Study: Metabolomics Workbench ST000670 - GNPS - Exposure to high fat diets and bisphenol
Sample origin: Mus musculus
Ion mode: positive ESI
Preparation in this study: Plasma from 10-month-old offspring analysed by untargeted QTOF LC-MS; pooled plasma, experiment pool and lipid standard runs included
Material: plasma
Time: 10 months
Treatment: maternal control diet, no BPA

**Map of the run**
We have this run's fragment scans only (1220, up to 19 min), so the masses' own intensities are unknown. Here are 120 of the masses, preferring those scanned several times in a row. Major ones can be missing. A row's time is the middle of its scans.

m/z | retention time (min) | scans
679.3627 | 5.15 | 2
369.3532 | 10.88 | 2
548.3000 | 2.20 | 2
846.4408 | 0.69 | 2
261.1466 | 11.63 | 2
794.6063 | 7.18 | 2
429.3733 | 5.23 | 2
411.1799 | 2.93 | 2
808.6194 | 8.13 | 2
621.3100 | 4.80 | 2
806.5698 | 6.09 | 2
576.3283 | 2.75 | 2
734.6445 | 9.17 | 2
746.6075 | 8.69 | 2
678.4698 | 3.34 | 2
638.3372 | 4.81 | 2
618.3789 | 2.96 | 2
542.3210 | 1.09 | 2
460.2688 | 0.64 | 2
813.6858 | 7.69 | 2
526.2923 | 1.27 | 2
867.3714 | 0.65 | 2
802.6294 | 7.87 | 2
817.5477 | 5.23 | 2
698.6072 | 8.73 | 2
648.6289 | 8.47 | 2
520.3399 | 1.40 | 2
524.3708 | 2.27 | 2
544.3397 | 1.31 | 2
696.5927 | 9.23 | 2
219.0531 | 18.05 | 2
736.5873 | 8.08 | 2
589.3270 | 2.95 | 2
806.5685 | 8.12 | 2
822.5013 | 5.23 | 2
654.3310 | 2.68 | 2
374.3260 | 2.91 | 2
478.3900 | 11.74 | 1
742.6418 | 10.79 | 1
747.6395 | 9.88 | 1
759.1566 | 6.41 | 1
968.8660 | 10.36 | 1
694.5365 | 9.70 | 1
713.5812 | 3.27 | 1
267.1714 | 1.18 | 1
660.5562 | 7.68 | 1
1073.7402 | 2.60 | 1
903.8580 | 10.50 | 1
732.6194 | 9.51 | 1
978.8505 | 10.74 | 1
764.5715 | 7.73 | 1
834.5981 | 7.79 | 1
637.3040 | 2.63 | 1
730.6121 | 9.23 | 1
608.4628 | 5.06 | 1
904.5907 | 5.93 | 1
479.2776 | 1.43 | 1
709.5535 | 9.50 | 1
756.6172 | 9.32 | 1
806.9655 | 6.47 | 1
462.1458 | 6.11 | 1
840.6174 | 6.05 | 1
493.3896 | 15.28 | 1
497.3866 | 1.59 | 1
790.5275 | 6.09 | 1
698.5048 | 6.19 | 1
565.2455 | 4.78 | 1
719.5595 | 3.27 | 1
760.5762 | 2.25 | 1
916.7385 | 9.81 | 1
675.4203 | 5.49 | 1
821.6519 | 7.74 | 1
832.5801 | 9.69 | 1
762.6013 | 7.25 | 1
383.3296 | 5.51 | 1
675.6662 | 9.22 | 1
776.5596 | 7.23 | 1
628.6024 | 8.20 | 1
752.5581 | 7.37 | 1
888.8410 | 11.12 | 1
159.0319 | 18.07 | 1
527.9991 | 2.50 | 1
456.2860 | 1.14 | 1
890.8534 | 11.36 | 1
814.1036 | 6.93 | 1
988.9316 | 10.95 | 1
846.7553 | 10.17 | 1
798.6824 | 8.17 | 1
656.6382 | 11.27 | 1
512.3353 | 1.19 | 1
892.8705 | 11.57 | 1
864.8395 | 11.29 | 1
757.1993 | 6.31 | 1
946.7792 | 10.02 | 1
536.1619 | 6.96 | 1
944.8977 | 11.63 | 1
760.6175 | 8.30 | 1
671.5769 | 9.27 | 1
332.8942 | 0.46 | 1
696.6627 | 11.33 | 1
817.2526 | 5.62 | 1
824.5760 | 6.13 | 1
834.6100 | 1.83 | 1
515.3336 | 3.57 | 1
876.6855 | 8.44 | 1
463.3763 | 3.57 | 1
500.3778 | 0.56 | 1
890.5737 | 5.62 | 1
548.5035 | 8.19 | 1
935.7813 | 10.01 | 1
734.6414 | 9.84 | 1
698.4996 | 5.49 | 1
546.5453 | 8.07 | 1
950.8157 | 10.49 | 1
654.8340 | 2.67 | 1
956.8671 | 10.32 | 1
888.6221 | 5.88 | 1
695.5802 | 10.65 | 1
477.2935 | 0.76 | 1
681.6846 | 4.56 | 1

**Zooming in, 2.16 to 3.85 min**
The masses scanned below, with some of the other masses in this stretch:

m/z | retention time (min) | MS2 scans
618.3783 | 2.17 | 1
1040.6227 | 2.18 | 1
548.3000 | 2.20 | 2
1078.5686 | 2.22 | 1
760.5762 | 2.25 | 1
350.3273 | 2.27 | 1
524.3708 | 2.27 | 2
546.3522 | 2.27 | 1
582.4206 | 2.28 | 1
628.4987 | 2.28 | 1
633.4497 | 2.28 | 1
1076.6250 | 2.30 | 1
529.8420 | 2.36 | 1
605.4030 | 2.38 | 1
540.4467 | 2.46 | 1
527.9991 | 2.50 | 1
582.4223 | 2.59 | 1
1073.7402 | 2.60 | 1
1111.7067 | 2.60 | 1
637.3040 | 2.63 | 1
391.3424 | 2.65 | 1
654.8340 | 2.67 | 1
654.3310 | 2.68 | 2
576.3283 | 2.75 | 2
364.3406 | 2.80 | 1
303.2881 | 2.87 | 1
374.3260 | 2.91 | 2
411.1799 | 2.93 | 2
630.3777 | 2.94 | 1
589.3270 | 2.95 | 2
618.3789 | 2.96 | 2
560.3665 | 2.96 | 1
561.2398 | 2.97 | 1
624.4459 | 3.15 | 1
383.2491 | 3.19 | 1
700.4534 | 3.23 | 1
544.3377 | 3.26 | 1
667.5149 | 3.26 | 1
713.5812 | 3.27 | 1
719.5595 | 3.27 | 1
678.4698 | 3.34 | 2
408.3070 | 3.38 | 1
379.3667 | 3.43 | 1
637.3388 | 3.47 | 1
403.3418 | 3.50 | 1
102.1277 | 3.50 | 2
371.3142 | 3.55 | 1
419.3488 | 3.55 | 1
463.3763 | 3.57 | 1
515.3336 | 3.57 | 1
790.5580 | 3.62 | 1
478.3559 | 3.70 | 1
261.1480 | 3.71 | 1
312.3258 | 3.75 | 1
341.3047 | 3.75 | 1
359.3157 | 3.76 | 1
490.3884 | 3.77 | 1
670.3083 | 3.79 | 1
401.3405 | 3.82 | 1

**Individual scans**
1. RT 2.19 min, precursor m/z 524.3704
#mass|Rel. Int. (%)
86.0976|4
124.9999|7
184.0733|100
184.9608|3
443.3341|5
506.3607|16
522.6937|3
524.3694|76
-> C26H54NO7P, seen as [M+H]+: LPC 18:0.
Fragment ions: 524.3694 = C26H55NO7P+ (precursor); 506.3607 = C26H53NO6P+; 184.0733 = C5H15NO4P+

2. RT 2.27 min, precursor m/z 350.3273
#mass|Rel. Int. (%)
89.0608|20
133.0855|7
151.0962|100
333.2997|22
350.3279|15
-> Tentatively 2-[2-(2-tridecoxyethoxy)ethoxy]ethanol, CCCCCCCCCCCCCOCCOCCOCCO or a related isomer (C19H40O4, [M+NH4]+). Likely class: Organooxygen compounds.
Fragment ions: 350.3279 = C19H44NO4+ (precursor); 333.2997 = C19H41O4+; 151.0962 = C6H15O4+

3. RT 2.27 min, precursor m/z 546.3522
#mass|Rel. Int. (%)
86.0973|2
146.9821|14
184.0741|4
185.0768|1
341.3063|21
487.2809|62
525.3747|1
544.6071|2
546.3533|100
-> Appears at about the same time as scan 1, and together they fit one molecule, C26H54NO7P, as [M+H]+ there and [M+Na]+ here. Probably LPC 18:0, C26H54NO7P, as [M+Na]+.
Fragment ions: 546.3533 = C26H54NNaO7P+ (precursor); 487.2809 = C23H45NaO7P+; 341.3063 = C21H41O3+; 146.9821 = C2H5NaO4P+

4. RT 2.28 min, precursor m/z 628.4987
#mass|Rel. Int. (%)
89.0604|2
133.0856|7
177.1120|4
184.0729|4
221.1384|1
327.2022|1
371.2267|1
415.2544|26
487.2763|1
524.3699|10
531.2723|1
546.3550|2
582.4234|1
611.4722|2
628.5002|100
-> Ion C32H70NO10+, likely [M+NH4]+ of C32H66O10; structure open.
Structure candidates for C32H66O10 [M+NH4]+, most likely first: 44% CCCCCCCCCCCCCCOCCOCCOCCOCCOCCOCCOCCOCCOCCO; 3% CCCCCCCCCCCCC(C)OCCOCCOCCOCCOCCOCCOCCOCCOCCO (in silico); 53% not listed
Fragment ions: 628.5002 = C32H70NO10+ (precursor); 611.4722 = C32H67O10+; 415.2544 = C18H39O10+; 371.2267 = C16H35O9+; 221.1384 = C10H21O5+; 177.1120 = C8H17O4+; 133.0856 = C6H13O3+; 89.0604 = C4H9O2+

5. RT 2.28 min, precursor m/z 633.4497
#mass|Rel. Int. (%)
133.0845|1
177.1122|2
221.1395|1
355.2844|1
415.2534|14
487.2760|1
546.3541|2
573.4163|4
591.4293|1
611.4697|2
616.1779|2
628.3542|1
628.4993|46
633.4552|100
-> Elutes with scan 4, and the two masses fit one molecule, C32H66O10, as [M+NH4]+ there and [M+Na]+ here. So this ion is probably C32H66NaO10+.

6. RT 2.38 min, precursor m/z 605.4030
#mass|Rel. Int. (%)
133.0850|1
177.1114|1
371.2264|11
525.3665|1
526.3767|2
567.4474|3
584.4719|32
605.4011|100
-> Tentative composition C30H62KO9+. This ion alone may not settle the call.

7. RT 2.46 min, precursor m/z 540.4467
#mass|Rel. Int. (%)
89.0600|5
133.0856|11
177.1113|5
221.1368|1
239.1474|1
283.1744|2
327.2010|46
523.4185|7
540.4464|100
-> Ion C28H62NO8+, likely [M+NH4]+ of C28H58O8; structure open.
Structure candidates for C28H58O8 [M+NH4]+, most likely first: 26% CCCCCCCCCCCCCCOCCOCCOCCOCCOCCOCCOCCO; 6% CCCCCCCCCCCCC(C)OCCOCCOCCOCCOCCOCCOCCO (in silico); 68% not listed
Fragment ions: 540.4464 = C28H62NO8+ (precursor); 523.4185 = C28H59O8+; 327.2010 = C14H31O8+

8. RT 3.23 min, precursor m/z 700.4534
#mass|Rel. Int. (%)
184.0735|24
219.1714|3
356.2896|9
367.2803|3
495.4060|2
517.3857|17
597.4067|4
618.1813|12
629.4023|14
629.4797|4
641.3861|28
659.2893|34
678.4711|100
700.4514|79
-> Tentative composition C35H68NNaO9P+. This ion alone may not settle the call. Much of the strong signal is not assigned to this ion.

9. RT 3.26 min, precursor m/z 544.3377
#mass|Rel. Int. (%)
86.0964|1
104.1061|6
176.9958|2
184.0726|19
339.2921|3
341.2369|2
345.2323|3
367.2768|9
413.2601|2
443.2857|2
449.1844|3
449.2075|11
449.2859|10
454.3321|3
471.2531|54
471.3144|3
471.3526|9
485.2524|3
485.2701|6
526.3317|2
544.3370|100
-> Tentative composition C26H52NNaO7P+.

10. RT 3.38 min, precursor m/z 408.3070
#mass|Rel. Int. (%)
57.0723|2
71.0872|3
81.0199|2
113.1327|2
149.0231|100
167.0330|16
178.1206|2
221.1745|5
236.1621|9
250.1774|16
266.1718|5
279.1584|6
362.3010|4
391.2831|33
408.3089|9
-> Ion C24H42NO4+, likely [M+NH4]+ of C24H38O4; structure open. Likely class: Benzene and substituted derivatives.
Fragment ions: 408.3089 = C24H42NO4+ (precursor); 391.2831 = C24H39O4+; 279.1584 = C16H23O4+; 221.1745 = C11H25O4+; 167.0330 = C8H7O4+; 149.0231 = C8H5O3+

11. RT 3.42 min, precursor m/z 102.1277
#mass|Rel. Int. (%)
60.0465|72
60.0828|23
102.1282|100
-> Tentative composition C6H16N+.

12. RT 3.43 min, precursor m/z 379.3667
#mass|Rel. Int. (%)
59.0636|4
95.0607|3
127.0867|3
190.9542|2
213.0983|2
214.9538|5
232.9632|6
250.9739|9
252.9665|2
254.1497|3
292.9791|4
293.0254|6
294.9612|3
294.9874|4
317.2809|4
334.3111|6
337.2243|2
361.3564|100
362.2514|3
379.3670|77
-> Tentative composition C24H47N2O+.
Fragment ions: 379.3670 = C24H47N2O+ (precursor); 361.3564 = C24H45N2+; 334.3111 = C22H40NO+

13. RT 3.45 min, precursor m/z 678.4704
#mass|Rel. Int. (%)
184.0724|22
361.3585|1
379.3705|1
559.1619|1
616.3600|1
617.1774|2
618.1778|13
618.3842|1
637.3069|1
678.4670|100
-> A weak lead: PC 27:1;O, C35H68NO9P, [M+H]+.
Fragment ions: 678.4670 = C35H69NO9P+ (precursor); 184.0724 = C5H15NO4P+

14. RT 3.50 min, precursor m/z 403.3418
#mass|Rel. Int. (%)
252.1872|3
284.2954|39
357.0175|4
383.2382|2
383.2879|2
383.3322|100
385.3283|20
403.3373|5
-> Ion formula C23H47O5+; adduct and structure open. A better scan would help confirm this. Much of the strong signal is not assigned to this ion.

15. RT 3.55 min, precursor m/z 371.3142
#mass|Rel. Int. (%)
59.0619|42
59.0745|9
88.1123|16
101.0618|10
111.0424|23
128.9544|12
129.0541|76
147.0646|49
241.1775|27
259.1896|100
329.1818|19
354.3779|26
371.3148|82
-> Ion C22H43O4+, likely [M+H]+ of C22H42O4; structure open. Likely class: Fatty Acyls. A better scan would help confirm this.
Fragment ions: 371.3148 = C22H43O4+ (precursor); 259.1896 = C14H27O4+; 147.0646 = C6H11O4+; 129.0541 = C6H9O3+

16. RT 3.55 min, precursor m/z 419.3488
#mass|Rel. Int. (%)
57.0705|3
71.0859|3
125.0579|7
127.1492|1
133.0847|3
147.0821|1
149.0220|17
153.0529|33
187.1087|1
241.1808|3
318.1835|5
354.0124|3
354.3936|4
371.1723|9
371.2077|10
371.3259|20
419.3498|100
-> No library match. Formula: undetermined. Fragments with one fitting formula: 71.0859 C5H11+, 57.0705 C4H9+.

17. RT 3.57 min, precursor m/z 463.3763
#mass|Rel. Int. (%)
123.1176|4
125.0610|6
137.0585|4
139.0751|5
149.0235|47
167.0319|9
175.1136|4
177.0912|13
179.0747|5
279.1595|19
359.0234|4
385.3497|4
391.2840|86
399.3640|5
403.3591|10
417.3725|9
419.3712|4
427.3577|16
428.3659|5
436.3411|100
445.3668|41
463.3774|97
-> Ion C29H51O4+, likely [M+H]+ of C29H50O4; structure open.
Fragment ions: 463.3774 = C29H51O4+ (precursor); 445.3668 = C29H49O3+; 427.3577 = C29H47O2+; 417.3725 = C28H49O2+; 403.3591 = C27H47O2+; 399.3640 = C28H47O+; 391.2840 = C24H39O4+; 279.1595 = C16H23O4+; 177.0912 = C11H13O2+; 149.0235 = C8H5O3+; 139.0751 = C8H11O2+; 123.1176 = C9H15+

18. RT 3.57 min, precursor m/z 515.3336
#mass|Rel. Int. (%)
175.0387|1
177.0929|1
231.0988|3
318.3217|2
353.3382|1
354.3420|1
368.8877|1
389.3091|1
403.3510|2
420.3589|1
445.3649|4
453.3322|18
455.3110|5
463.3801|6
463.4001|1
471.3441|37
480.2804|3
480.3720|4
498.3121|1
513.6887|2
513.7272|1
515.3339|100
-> Tentative composition C29H48NaO6+.
Fragment ions: 515.3339 = C29H48NaO6+ (precursor); 471.3441 = C28H48NaO4+; 455.3110 = C27H44NaO4+; 453.3322 = C28H46NaO3+; 231.0988 = C12H16NaO3+

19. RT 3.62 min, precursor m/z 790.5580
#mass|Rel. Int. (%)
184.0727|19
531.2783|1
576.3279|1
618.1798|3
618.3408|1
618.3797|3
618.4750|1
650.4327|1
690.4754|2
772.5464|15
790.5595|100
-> Tentative composition C42H81NO10P+. Likely class: Glycerophospholipids.
Fragment ions: 790.5595 = C42H81NO10P+ (precursor); 772.5464 = C42H79NO9P+; 690.4754 = C36H69NO9P+; 618.3797 = C31H57NO9P+; 576.3279 = C28H51NO9P+; 184.0727 = C5H15NO4P+

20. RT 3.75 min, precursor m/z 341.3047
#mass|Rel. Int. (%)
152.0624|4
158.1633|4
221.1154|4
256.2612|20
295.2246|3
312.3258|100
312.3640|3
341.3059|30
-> Tentative composition C21H41O3+. This ion alone may not settle the call. Much of the strong signal is not assigned to this ion.

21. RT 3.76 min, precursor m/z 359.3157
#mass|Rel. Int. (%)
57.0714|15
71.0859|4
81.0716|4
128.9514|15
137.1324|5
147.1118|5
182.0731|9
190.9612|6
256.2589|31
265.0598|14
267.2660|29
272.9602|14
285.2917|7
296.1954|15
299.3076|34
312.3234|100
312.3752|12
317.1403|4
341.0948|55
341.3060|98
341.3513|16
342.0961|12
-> Ion formula C21H43O4+; adduct and structure open. Much of the strong signal is not assigned to this ion.

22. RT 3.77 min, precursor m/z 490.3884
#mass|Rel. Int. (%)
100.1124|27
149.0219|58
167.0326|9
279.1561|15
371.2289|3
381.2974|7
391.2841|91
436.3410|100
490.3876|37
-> Tentative composition C30H52NO4+.
Fragment ions: 490.3876 = C30H52NO4+ (precursor); 436.3410 = C26H46NO4+; 391.2841 = C24H39O4+; 381.2974 = C23H41O4+; 100.1124 = C6H14N+

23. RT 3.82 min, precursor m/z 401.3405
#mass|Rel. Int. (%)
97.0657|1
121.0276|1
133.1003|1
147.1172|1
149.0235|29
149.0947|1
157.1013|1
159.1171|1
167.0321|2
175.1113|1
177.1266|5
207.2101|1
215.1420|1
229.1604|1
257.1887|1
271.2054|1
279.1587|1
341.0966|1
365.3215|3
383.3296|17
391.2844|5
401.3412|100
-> Ion formula C27H45O2+; adduct and structure open.

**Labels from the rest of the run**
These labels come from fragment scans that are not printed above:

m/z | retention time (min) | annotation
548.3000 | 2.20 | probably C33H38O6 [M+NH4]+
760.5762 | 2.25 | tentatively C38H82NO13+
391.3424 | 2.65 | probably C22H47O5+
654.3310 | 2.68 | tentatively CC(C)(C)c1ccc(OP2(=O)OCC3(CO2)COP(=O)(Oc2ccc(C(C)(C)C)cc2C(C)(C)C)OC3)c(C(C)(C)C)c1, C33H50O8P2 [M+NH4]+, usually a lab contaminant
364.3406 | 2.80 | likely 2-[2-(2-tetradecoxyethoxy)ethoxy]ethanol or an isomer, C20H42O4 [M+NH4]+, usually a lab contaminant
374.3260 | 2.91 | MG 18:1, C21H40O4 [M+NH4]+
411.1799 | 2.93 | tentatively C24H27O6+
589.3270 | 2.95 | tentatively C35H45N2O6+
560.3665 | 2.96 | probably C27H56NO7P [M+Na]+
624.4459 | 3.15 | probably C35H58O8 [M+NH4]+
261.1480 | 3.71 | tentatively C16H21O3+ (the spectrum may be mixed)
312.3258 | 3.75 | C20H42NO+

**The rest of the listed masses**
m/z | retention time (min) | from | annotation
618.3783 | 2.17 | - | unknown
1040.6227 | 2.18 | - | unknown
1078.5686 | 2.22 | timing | probably [2M+NH4]+ of the molecule that gives 548.3000 (C33H38O6)
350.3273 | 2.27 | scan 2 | tentatively 2-[2-(2-tridecoxyethoxy)ethoxy]ethanol or an isomer, C19H40O4 [M+NH4]+, usually a lab contaminant
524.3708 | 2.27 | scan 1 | putatively LPC 18:0, C26H54NO7P [M+H]+
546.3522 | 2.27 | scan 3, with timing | probably [M+Na]+ of the molecule that gives 524.3708 (putatively LPC 18:0)
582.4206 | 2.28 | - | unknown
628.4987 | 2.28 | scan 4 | probably C32H66O10 [M+NH4]+
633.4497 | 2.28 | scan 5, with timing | probably [M+Na]+ of the molecule that gives 628.4987 (C32H66O10)
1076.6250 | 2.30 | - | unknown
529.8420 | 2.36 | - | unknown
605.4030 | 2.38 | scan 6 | tentatively C30H62KO9+
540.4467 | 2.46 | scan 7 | probably C28H58O8 [M+NH4]+
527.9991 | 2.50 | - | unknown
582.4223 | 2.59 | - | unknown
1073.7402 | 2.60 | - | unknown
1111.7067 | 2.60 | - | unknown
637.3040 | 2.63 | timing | probably [M+H]+ of the molecule that gives 654.3310 (C33H50O8P2), usually a lab contaminant
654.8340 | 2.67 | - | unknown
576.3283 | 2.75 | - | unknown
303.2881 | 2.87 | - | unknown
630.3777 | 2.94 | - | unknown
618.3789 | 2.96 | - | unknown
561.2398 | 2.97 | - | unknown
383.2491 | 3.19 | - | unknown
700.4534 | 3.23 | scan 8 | tentatively C35H68NNaO9P+ (the spectrum may be mixed)
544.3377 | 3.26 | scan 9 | tentatively C26H52NNaO7P+
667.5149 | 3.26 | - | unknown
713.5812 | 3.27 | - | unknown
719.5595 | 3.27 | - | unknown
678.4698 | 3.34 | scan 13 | tentatively PC 27:1;O, C35H68NO9P [M+H]+
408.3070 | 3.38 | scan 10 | probably C24H38O4 [M+NH4]+
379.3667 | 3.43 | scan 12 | tentatively C24H47N2O+
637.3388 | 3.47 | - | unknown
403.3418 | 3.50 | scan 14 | probably C23H47O5+ (the spectrum may be mixed)
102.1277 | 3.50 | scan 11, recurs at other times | tentatively C6H16N+ (perhaps background, or a peak's tail)
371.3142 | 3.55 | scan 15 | probably C22H42O4 [M+H]+
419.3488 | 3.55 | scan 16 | unknown
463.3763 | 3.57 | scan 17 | probably C29H50O4 [M+H]+
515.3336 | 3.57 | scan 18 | tentatively C29H48NaO6+
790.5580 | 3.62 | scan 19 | tentatively C42H81NO10P+
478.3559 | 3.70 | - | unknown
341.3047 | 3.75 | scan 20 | tentatively C21H41O3+ (the spectrum may be mixed)
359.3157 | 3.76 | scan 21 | probably C21H43O4+ (the spectrum may be mixed)
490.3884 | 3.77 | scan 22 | tentatively C30H52NO4+
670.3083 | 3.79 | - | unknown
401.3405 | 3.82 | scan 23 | probably C27H45O2+

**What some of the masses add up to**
- At 2.20 min, 2 masses probably come from one molecule, C33H38O6: 548.3000 [M+NH4]+ and 1078.5686 [2M+NH4]+.
- At 2.27 min, 2 masses probably come from one molecule, putatively LPC 18:0 (C26H54NO7P): 524.3708 [M+H]+ and 546.3522 [M+Na]+.
- At 2.28 min, 2 masses probably come from one molecule, C32H66O10: 628.4987 [M+NH4]+ and 633.4497 [M+Na]+.
- At 2.68 min, 2 masses probably come from one molecule, tentatively CC(C)(C)c1ccc(OP2(=O)OCC3(CO2)COP(=O)(Oc2ccc(C(C)(C)C)cc2C(C)(C)C)OC3)c(C(C)(C)C)c1 (C33H50O8P2), usually a lab contaminant: 654.3310 [M+NH4]+ and 637.3040 [M+H]+.